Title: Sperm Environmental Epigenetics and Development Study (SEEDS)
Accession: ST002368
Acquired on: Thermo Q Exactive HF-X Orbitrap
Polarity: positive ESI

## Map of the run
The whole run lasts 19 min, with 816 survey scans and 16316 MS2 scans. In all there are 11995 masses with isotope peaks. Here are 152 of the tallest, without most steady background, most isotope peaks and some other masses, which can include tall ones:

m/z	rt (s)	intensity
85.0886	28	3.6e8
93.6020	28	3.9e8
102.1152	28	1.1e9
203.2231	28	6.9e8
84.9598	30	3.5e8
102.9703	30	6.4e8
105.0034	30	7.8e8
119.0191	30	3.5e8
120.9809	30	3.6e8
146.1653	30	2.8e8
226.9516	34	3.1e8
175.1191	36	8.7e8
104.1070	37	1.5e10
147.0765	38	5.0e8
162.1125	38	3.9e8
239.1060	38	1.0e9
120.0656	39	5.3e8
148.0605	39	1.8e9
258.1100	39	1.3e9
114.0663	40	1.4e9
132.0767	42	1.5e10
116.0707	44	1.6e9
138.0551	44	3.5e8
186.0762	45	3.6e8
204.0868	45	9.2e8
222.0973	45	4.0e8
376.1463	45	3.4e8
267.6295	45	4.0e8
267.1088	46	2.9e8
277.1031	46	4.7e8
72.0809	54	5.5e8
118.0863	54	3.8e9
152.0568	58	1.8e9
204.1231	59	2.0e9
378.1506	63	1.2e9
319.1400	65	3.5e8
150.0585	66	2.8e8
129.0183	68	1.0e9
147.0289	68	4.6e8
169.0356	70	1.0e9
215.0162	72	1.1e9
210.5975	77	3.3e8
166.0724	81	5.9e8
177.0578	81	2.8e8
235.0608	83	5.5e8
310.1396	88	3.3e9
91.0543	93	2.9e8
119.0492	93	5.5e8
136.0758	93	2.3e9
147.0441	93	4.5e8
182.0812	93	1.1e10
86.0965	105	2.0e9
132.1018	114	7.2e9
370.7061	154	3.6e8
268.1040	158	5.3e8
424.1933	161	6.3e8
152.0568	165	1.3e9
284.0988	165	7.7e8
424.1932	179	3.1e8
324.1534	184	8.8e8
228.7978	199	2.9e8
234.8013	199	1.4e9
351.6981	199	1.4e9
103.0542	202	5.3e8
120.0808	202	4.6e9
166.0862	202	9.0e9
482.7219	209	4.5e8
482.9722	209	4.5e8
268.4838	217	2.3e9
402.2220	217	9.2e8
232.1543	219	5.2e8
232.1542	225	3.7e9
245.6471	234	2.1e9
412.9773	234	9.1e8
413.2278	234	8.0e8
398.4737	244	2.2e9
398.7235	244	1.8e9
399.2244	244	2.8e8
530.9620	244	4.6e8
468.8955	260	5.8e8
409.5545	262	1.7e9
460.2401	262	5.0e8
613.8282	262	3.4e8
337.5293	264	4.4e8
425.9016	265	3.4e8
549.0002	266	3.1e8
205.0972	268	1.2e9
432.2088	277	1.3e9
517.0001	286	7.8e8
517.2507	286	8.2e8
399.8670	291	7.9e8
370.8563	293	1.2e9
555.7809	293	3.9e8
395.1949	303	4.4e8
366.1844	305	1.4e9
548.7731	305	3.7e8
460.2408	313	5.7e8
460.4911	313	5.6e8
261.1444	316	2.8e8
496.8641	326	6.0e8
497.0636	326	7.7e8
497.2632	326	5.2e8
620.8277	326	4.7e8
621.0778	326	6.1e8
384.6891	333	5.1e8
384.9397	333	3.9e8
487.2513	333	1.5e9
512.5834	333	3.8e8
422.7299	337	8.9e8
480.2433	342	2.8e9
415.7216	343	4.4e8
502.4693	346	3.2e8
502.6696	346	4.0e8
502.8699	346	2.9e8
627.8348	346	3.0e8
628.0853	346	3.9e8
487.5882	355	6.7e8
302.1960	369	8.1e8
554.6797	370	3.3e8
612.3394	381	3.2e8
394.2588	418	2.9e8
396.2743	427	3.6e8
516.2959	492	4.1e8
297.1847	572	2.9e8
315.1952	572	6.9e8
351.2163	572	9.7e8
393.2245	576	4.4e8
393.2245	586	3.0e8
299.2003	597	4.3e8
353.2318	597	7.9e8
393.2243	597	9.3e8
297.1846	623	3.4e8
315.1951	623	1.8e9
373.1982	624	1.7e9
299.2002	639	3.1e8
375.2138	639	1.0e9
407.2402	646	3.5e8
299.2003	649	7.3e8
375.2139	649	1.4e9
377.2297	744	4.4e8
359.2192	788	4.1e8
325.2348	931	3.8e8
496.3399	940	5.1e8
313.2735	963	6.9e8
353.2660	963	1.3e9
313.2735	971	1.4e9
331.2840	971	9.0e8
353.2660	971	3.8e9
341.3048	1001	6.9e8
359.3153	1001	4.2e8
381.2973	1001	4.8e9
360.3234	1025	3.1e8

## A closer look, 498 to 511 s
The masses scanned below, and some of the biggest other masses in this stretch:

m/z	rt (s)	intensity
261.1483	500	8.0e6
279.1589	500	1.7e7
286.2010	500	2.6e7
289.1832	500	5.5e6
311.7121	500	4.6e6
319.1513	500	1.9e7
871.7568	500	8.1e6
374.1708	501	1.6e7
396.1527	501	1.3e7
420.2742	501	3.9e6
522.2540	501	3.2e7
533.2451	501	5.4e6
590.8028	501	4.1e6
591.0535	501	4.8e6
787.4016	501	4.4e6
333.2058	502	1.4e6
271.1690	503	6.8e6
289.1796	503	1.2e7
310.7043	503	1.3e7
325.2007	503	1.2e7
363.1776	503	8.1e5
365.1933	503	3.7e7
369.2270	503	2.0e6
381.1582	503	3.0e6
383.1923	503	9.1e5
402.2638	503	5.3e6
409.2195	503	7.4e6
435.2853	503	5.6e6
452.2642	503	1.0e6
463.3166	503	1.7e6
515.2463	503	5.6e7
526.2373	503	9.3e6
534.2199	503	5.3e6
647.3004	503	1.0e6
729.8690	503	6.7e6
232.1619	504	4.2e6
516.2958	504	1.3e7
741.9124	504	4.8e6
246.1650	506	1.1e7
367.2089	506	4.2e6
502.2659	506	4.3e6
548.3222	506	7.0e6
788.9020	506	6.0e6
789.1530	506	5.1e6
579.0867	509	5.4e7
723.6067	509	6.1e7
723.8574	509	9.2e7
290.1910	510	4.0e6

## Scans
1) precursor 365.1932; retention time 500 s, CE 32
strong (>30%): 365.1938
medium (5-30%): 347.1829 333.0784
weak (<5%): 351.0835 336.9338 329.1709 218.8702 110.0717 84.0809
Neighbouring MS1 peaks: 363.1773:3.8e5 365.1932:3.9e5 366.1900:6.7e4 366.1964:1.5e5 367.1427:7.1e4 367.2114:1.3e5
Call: Ion C18H30NaO6+, likely [M+Na]+ of C18H30O6; structure open. A better scan would help confirm this.
Ranked candidates for C18H30O6 [M+Na]+: 25% 2,3-Dinor-6-keto-prostaglandin F1 a, CCCCCC(O)C=CC1C(O)CC(O)C1CC(=O)CCC(=O)O | 6% 2,3-Dinor-TXB2 (LMFA03030003), CCCCCC(O)C=CC1OC(O)CC(O)C1CC=CCC(=O)O | 69% something else
Peaks: m/z 347.1829 C18H28NaO5+ loss of H2O | m/z 365.1938 C18H30NaO6+ (precursor)

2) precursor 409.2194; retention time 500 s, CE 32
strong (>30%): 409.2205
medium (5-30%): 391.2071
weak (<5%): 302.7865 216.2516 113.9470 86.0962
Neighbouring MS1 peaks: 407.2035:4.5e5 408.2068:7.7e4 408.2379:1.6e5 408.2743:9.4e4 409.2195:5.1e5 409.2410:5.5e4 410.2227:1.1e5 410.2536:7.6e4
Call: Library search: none. Candidate ion formulas, none certain: C17H33N2O9+, score 0.18. Low-mass fragments fit 86.0962 C5H12N+. Possible markers: 86.0962 (leucine or isoleucine immonium).

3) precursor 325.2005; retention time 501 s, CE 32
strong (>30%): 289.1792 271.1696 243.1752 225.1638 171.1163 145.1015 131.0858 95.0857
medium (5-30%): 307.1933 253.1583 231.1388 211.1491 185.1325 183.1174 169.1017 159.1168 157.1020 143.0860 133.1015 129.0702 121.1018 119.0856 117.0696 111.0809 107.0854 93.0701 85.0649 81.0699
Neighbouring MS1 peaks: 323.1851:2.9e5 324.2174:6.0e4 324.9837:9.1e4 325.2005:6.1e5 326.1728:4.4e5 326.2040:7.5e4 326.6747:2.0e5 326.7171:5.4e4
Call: Ion formula C18H29O5+; adduct and structure open.
Peaks: m/z 81.0699 C6H9+ | m/z 85.0649 C5H9O+ | m/z 93.0701 C7H9+ | m/z 95.0857 C7H11+ | m/z 107.0854 C8H11+ | m/z 111.0809 C7H11O+ | m/z 117.0696 C9H9+ | m/z 119.0856 C9H11+ | m/z 121.1018 C9H13+ | m/z 129.0702 C10H9+ | m/z 131.0858 C10H11+ | m/z 133.1015 C10H13+ | m/z 143.0860 C11H11+ | m/z 145.1015 C11H13+ | m/z 157.1020 C12H13+ | m/z 159.1168 C12H15+ | m/z 169.1017 C13H13+ | m/z 171.1163 C13H15+ | m/z 211.1491 C16H19+ | m/z 225.1638 C17H21+ | m/z 231.1388 C15H19O2+ | m/z 243.1752 C17H23O+ | m/z 253.1583 C18H21O+ | m/z 271.1696 C18H23O2+ loss of 3 H2O | m/z 289.1792 C18H25O3+ loss of 2 H2O

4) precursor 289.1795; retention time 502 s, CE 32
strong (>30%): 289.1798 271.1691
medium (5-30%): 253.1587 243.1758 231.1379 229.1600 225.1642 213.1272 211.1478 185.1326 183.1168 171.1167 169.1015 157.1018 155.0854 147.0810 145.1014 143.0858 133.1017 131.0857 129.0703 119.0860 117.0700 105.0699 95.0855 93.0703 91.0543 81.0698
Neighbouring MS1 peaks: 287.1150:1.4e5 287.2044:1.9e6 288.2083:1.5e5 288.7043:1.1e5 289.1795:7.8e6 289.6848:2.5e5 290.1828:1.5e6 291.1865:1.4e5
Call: Ion formula C18H25O3+; adduct and structure open.
Peaks: m/z 81.0698 C6H9+ | m/z 91.0543 C7H7+ | m/z 93.0703 C7H9+ | m/z 95.0855 C7H11+ | m/z 105.0699 C8H9+ | m/z 117.0700 C9H9+ | m/z 119.0860 C9H11+ | m/z 129.0703 C10H9+ | m/z 131.0857 C10H11+ | m/z 133.1017 C10H13+ | m/z 143.0858 C11H11+ | m/z 145.1014 C11H13+ | m/z 147.0810 C10H11O+ | m/z 155.0854 C12H11+ | m/z 157.1018 C12H13+ | m/z 169.1015 C13H13+ | m/z 171.1167 C13H15+ | m/z 183.1168 C14H15+ | m/z 185.1326 C14H17+ | m/z 211.1478 C16H19+ loss of C2H6O3 | m/z 213.1272 C15H17O+ loss of C3H8O2 | m/z 225.1642 C17H21+ loss of CH2O2 + H2O | m/z 231.1379 C15H19O2+ loss of C3H6O | m/z 253.1587 C18H21O+ loss of 2 H2O | m/z 271.1691 C18H23O2+ loss of H2O | m/z 289.1798 C18H25O3+ (precursor)

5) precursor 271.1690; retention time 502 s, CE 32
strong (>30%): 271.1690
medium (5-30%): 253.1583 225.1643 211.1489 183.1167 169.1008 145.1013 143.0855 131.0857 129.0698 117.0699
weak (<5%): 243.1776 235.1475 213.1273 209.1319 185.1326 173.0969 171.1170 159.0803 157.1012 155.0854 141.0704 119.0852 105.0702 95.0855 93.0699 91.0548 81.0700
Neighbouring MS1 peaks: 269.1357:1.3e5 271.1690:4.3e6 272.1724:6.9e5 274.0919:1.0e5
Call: Ion formula C18H23O2+; adduct and structure open.
Peaks: m/z 81.0700 C6H9+ | m/z 91.0548 C7H7+ | m/z 93.0699 C7H9+ | m/z 95.0855 C7H11+ | m/z 105.0702 C8H9+ | m/z 117.0699 C9H9+ | m/z 119.0852 C9H11+ | m/z 129.0698 C10H9+ | m/z 131.0857 C10H11+ | m/z 141.0704 C11H9+ | m/z 143.0855 C11H11+ | m/z 145.1013 C11H13+ | m/z 155.0854 C12H11+ | m/z 157.1012 C12H13+ | m/z 159.0803 C11H11O+ | m/z 169.1008 C13H13+ | m/z 171.1170 C13H15+ | m/z 173.0969 C12H13O+ loss of C6H10O | m/z 183.1167 C14H15+ loss of C4H8O2 | m/z 185.1326 C14H17+ loss of C4H6O2 | m/z 209.1319 C16H17+ loss of C2H6O2 | m/z 211.1489 C16H19+ loss of C2H4O2 | m/z 213.1273 C15H17O+ loss of C3H6O | m/z 225.1643 C17H21+ loss of CH2O2 | m/z 235.1475 C18H19+ loss of 2 H2O | m/z 253.1583 C18H21O+ loss of H2O | m/z 271.1690 C18H23O2+ (precursor)

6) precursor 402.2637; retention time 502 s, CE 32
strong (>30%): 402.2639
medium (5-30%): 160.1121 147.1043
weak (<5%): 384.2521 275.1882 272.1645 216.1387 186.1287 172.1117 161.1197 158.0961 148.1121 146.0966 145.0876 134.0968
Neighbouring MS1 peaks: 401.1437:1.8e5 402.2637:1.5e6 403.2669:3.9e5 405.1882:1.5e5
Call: Ion formula C24H36NO4+; adduct and structure open. This ion alone may not settle the call.
Peaks: m/z 146.0966 C10H12N+ | m/z 147.1043 C10H13N+• | m/z 148.1121 C10H14N+ | m/z 160.1121 C11H14N+ | m/z 186.1287 C13H16N+ | m/z 216.1387 C14H18NO+ | m/z 272.1645 C17H22NO2+ | m/z 275.1882 C17H25NO2+• | m/z 402.2639 C24H36NO4+ (precursor)

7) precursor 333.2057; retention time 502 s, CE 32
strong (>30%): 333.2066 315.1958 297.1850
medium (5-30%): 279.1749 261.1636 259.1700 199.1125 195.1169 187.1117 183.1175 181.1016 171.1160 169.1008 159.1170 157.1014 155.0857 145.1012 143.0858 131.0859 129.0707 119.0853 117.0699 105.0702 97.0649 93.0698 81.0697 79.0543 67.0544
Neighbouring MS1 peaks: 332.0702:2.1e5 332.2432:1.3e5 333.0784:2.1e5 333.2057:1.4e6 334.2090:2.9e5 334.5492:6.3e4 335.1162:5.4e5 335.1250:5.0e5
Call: Level 3: related to the [M+H-H2O]+ ion of PGB1, CCCCCC(O)C=CC1=C(CCCCCCC(=O)O)C(=O)CC1, with +O -H2 (+13.9793 Da). That gives C20H29O4+. The link is tentative.
Peaks: m/z 67.0544 C5H7+ | m/z 79.0543 C6H7+ | m/z 81.0697 C6H9+ | m/z 93.0698 C7H9+ | m/z 97.0649 C6H9O+ | m/z 105.0702 C8H9+ | m/z 117.0699 C9H9+ | m/z 119.0853 C9H11+ | m/z 129.0707 C10H9+ | m/z 131.0859 C10H11+ | m/z 143.0858 C11H11+ | m/z 145.1012 C11H13+ | m/z 155.0857 C12H11+ | m/z 157.1014 C12H13+ | m/z 159.1170 C12H15+ | m/z 169.1008 C13H13+ | m/z 171.1160 C13H15+ | m/z 181.1016 C14H13+ | m/z 183.1175 C14H15+ | m/z 187.1117 C13H15O+ | m/z 199.1125 C14H15O+ | m/z 279.1749 C20H23O+ loss of 3 H2O | m/z 297.1850 C20H25O2+ loss of 2 H2O | m/z 315.1958 C20H27O3+ loss of H2O | m/z 333.2066 C20H29O4+ (precursor)

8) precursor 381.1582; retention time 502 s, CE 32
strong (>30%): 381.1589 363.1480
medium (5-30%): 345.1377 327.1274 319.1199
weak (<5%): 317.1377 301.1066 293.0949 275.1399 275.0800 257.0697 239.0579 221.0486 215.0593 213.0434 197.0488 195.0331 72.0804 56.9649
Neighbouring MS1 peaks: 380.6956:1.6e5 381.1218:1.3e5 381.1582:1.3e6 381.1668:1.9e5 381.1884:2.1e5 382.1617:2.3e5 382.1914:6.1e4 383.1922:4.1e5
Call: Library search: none. No formula scored well. Precursor loses H2O to 363.1480, 2 H2O to 345.1377, 3 H2O to 327.1274.

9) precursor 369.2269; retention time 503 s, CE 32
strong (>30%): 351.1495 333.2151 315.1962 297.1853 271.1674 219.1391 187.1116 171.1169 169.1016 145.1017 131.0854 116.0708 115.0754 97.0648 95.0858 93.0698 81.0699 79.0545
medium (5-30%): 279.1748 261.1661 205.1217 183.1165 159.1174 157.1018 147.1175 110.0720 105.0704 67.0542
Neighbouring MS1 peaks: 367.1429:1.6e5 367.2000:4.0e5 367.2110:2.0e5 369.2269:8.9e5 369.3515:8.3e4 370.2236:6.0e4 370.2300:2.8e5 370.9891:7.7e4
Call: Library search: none. No formula scored well. Precursor loses 3 H2O to 315.1962. Low-mass fragments fit 169.1016 C13H13+, 159.1174 C12H15+, 157.1018 C12H13+, 147.1175 C11H15+, 145.1017 C11H13+, 131.0854 C10H11+, 116.0708 C5H10NO2+, 115.0754 C6H11O2+, 105.0704 C8H9+, 97.0648 C6H9O+, 95.0858 C7H11+, 93.0698 C7H9+, 81.0699 C6H9+, 79.0545 C6H7+, 67.0542 C5H7+.

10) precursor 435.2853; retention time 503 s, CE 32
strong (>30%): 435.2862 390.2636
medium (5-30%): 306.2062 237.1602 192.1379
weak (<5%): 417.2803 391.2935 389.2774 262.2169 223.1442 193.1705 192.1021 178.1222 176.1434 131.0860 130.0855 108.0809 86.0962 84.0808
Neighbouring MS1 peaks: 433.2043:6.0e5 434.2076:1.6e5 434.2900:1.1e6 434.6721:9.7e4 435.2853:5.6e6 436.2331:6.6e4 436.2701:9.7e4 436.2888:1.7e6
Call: Best ion formula, uncertain: C24H39N2O5+.
Peaks: m/z 84.0808 C5H10N+ | m/z 86.0962 C5H12N+ | m/z 108.0809 C7H10N+ | m/z 178.1222 C11H16NO+ | m/z 192.1379 C12H18NO+ | m/z 223.1442 C12H19N2O2+ | m/z 237.1602 C13H21N2O2+ | m/z 306.2062 C18H28NO3+ | m/z 390.2636 C23H36NO4+ loss of CH3NO | m/z 435.2862 C24H39N2O5+ (precursor)

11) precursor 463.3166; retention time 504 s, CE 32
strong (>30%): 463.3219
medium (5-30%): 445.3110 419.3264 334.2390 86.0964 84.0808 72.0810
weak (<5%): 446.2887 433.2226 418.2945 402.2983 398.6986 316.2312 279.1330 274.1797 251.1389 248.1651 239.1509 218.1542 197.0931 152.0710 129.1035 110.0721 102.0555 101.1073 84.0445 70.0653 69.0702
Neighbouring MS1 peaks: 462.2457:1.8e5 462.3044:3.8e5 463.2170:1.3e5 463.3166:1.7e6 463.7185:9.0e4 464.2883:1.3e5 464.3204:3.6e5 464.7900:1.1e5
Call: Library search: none. Candidate ion formulas, none certain: C26H43N2O5+, score 0.90. If C26H43N2O5+: peaks explained: 419.3264 C25H43N2O3+, 418.2945 C25H40NO4+, 334.2390 C20H32NO3+, 274.1797 C17H24NO2+, 251.1389 C13H19N2O3+, 248.1651 C15H22NO2+, 218.1542 C14H20NO+, 197.0931 C9H13N2O3+, 152.0710 C8H10NO2+, 102.0555 C4H8NO2+, 101.1073 C5H13N2+, 86.0964 C5H12N+, 84.0808 C5H10N+, 84.0445 C4H6NO+, 72.0810 C4H10N+, 70.0653 C4H8N+, 69.0702 C5H9+. Precursor loses CO2 to 419.3264, CH3NO to 418.2945.

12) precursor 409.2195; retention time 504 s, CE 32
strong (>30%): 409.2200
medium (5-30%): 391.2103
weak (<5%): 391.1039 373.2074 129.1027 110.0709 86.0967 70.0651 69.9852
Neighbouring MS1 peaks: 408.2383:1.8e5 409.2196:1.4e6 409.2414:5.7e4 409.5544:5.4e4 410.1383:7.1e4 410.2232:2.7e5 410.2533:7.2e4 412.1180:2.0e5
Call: Best ion formula, uncertain: C20H34NaO7+. A better scan would help confirm this.
Ranked candidates for C20H34O7 [M+Na]+: 10% Rhodojaponin VI, CC1(O)CC23CC(O)C4(O)C(C(O)C(O)C4(C)C)C(C)(O)C2CCC1C3O | 4% Kalmitoxin I, CC1(O)CC23C(O)C1CCC2C(C)(O)C1CC(O)C(C)(C)C1(O)C(O)C3O | 86% something else
Peaks: m/z 391.2103 C20H32NaO6+ loss of H2O | m/z 409.2200 C20H34NaO7+ (precursor)

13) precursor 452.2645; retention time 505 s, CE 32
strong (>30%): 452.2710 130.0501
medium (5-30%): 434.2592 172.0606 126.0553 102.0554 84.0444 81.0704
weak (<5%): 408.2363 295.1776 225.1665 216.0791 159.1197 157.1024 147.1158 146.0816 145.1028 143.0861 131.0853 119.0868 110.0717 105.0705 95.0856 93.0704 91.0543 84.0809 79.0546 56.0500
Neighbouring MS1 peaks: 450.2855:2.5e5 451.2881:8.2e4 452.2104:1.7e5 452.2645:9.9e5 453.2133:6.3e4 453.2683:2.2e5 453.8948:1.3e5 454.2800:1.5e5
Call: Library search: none. No formula scored well. Low-mass fragments fit 172.0606 C7H10NO4+, 130.0501 C5H8NO3+, 126.0553 C6H8NO2+, 102.0554 C4H8NO2+, 84.0444 C4H6NO+, 81.0704 C6H9+.

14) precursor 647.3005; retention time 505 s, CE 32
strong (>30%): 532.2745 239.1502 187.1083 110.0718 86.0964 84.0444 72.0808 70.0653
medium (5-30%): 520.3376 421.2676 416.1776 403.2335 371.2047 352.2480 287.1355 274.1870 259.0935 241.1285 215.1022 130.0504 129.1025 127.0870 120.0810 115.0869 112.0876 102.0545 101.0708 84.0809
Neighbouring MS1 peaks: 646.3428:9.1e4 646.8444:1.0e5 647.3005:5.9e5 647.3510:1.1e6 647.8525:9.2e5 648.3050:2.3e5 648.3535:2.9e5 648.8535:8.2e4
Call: Ion C25H43N8O12+, likely [M+H]+ of C25H42N8O12; structure open. Likely class: Polypeptides.
Ranked candidates for C25H42N8O12 [M+H]+: 20% CC(C)C(NC(=O)C(N)CC(=O)O)C(=O)NC(CCCNC(=N)N)C(=O)NC(CCC(=O)O)C(=O)NC(CCC(=O)O)C(=O)O (in silico) | 80% something else
Peaks: m/z 70.0653 C4H8N+ | m/z 72.0808 C4H10N+ | m/z 84.0444 C4H6NO+ | m/z 84.0809 C5H10N+ | m/z 86.0964 C5H12N+ | m/z 101.0708 C4H9N2O+ | m/z 102.0545 C4H8NO2+ | m/z 110.0718 C5H8N3+ | m/z 112.0876 C5H10N3+ | m/z 115.0869 C5H11N2O+ | m/z 120.0810 C8H10N+ | m/z 127.0870 C6H11N2O+ | m/z 129.1025 C6H13N2O+ | m/z 130.0504 C5H8NO3+ | m/z 187.1083 C8H15N2O3+ | m/z 215.1022 C9H15N2O4+ | m/z 239.1502 C11H19N4O2+ | m/z 241.1285 C9H21O7+ | m/z 274.1870 C11H24N5O3+ | m/z 352.2480 C20H34NO4+ | m/z 371.2047 C15H27N6O5+

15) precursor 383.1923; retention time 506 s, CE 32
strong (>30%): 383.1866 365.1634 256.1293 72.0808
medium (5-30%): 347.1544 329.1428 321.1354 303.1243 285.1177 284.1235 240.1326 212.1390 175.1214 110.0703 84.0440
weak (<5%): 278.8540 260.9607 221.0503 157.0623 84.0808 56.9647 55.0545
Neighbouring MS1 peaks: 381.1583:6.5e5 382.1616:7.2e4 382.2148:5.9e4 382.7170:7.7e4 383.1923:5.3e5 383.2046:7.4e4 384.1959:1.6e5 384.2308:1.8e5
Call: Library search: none. No formula scored well. Low-mass fragments fit 84.0808 C5H10N+, 84.0440 C4H6NO+, 72.0808 C4H10N+, 55.0545 C4H7+.

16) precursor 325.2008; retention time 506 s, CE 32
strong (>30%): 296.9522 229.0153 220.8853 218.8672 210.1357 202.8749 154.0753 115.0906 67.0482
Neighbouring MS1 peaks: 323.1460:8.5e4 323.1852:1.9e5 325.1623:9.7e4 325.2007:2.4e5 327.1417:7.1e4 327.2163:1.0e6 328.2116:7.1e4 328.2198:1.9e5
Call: Ion formula C18H29O5+; adduct and structure open. A better scan would help confirm this. Much of the strong signal is not assigned to this ion.

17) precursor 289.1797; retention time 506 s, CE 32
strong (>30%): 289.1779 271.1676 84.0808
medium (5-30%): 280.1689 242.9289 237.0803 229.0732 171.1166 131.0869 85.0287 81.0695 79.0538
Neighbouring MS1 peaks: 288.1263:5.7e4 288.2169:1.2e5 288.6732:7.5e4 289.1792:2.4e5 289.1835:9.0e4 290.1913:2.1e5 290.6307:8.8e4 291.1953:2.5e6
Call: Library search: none. No formula scored well. Low-mass fragments fit 171.1166 C13H15+, 85.0287 C4H5O2+, 84.0808 C5H10N+, 81.0695 C6H9+, 79.0538 C6H7+. Possible markers: 84.0808 (lysine or pipecolate immonium). The spectrum may be mixed.

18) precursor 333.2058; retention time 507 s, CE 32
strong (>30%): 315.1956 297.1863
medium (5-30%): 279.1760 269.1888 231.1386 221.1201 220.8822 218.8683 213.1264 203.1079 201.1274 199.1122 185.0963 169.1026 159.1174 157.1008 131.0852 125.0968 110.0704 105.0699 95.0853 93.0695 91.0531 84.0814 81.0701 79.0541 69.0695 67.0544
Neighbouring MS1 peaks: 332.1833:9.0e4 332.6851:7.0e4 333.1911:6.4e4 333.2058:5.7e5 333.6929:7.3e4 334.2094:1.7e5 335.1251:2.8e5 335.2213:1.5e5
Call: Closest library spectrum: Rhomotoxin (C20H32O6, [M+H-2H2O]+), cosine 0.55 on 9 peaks; too weak to name it. Candidate ion formulas, none certain: C20H29O4+, score 0.96. If C20H29O4+: fragment formulas: 315.1956 C20H27O3+, 297.1863 C20H25O2+, 231.1386 C15H19O2+, 201.1274 C14H17O+, 199.1122 C14H15O+, 185.0963 C13H13O+, 159.1174 C12H15+, 157.1008 C12H13+, 131.0852 C10H11+, 125.0968 C8H13O+, 105.0699 C8H9+, 95.0853 C7H11+, 93.0695 C7H9+, 81.0701 C6H9+, 79.0541 C6H7+, 69.0695 C5H9+, 67.0544 C5H7+. Precursor loses H2O to 315.1956.

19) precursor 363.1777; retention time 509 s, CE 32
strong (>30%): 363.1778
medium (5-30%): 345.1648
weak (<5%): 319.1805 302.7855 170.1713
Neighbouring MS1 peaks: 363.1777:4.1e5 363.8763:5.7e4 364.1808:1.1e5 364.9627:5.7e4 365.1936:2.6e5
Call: Ion formula C18H28NaO6+; adduct and structure open. A better scan would help confirm this.

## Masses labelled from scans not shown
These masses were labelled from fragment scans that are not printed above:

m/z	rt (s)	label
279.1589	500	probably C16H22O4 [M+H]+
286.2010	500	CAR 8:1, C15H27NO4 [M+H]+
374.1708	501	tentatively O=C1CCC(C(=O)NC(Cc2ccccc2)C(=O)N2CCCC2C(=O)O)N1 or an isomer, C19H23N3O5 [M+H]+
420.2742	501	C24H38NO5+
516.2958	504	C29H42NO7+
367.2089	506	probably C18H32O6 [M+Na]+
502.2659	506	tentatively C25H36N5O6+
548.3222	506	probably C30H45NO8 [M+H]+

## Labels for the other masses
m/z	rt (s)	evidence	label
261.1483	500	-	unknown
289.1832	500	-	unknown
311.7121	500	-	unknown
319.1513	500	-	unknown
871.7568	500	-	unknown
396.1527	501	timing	probably [M+Na]+ of the molecule that gives 374.1708 (C19H23N3O5)
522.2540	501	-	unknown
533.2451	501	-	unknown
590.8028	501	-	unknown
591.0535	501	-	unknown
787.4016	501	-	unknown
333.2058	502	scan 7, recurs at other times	C20H29O4+ (perhaps background, or a peak's tail)
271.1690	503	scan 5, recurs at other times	C18H23O2+ (perhaps background, or a peak's tail)
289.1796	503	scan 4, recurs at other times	C18H25O3+ (perhaps background, or a peak's tail)
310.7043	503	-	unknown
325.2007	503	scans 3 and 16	C18H29O5+
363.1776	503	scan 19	probably C18H28NaO6+
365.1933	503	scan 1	probably C18H30O6 [M+Na]+
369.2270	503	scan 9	unknown
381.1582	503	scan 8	unknown
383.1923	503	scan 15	unknown
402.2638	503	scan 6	probably C24H36NO4+
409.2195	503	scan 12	tentatively C20H34NaO7+
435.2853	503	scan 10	tentatively C24H39N2O5+
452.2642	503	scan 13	unknown
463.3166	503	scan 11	unknown
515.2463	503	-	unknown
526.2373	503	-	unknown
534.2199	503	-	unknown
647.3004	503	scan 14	probably C25H42N8O12 [M+H]+
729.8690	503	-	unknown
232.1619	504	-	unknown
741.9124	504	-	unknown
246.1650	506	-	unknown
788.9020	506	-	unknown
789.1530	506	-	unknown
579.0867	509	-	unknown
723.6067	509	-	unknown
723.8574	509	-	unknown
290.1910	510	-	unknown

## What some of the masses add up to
- At 501 s, 2 masses probably come from one molecule, tentatively O=C1CCC(C(=O)NC(Cc2ccccc2)C(=O)N2CCCC2C(=O)O)N1 or an isomer (C19H23N3O5): 374.1708 [M+H]+ and 396.1527 [M+Na]+.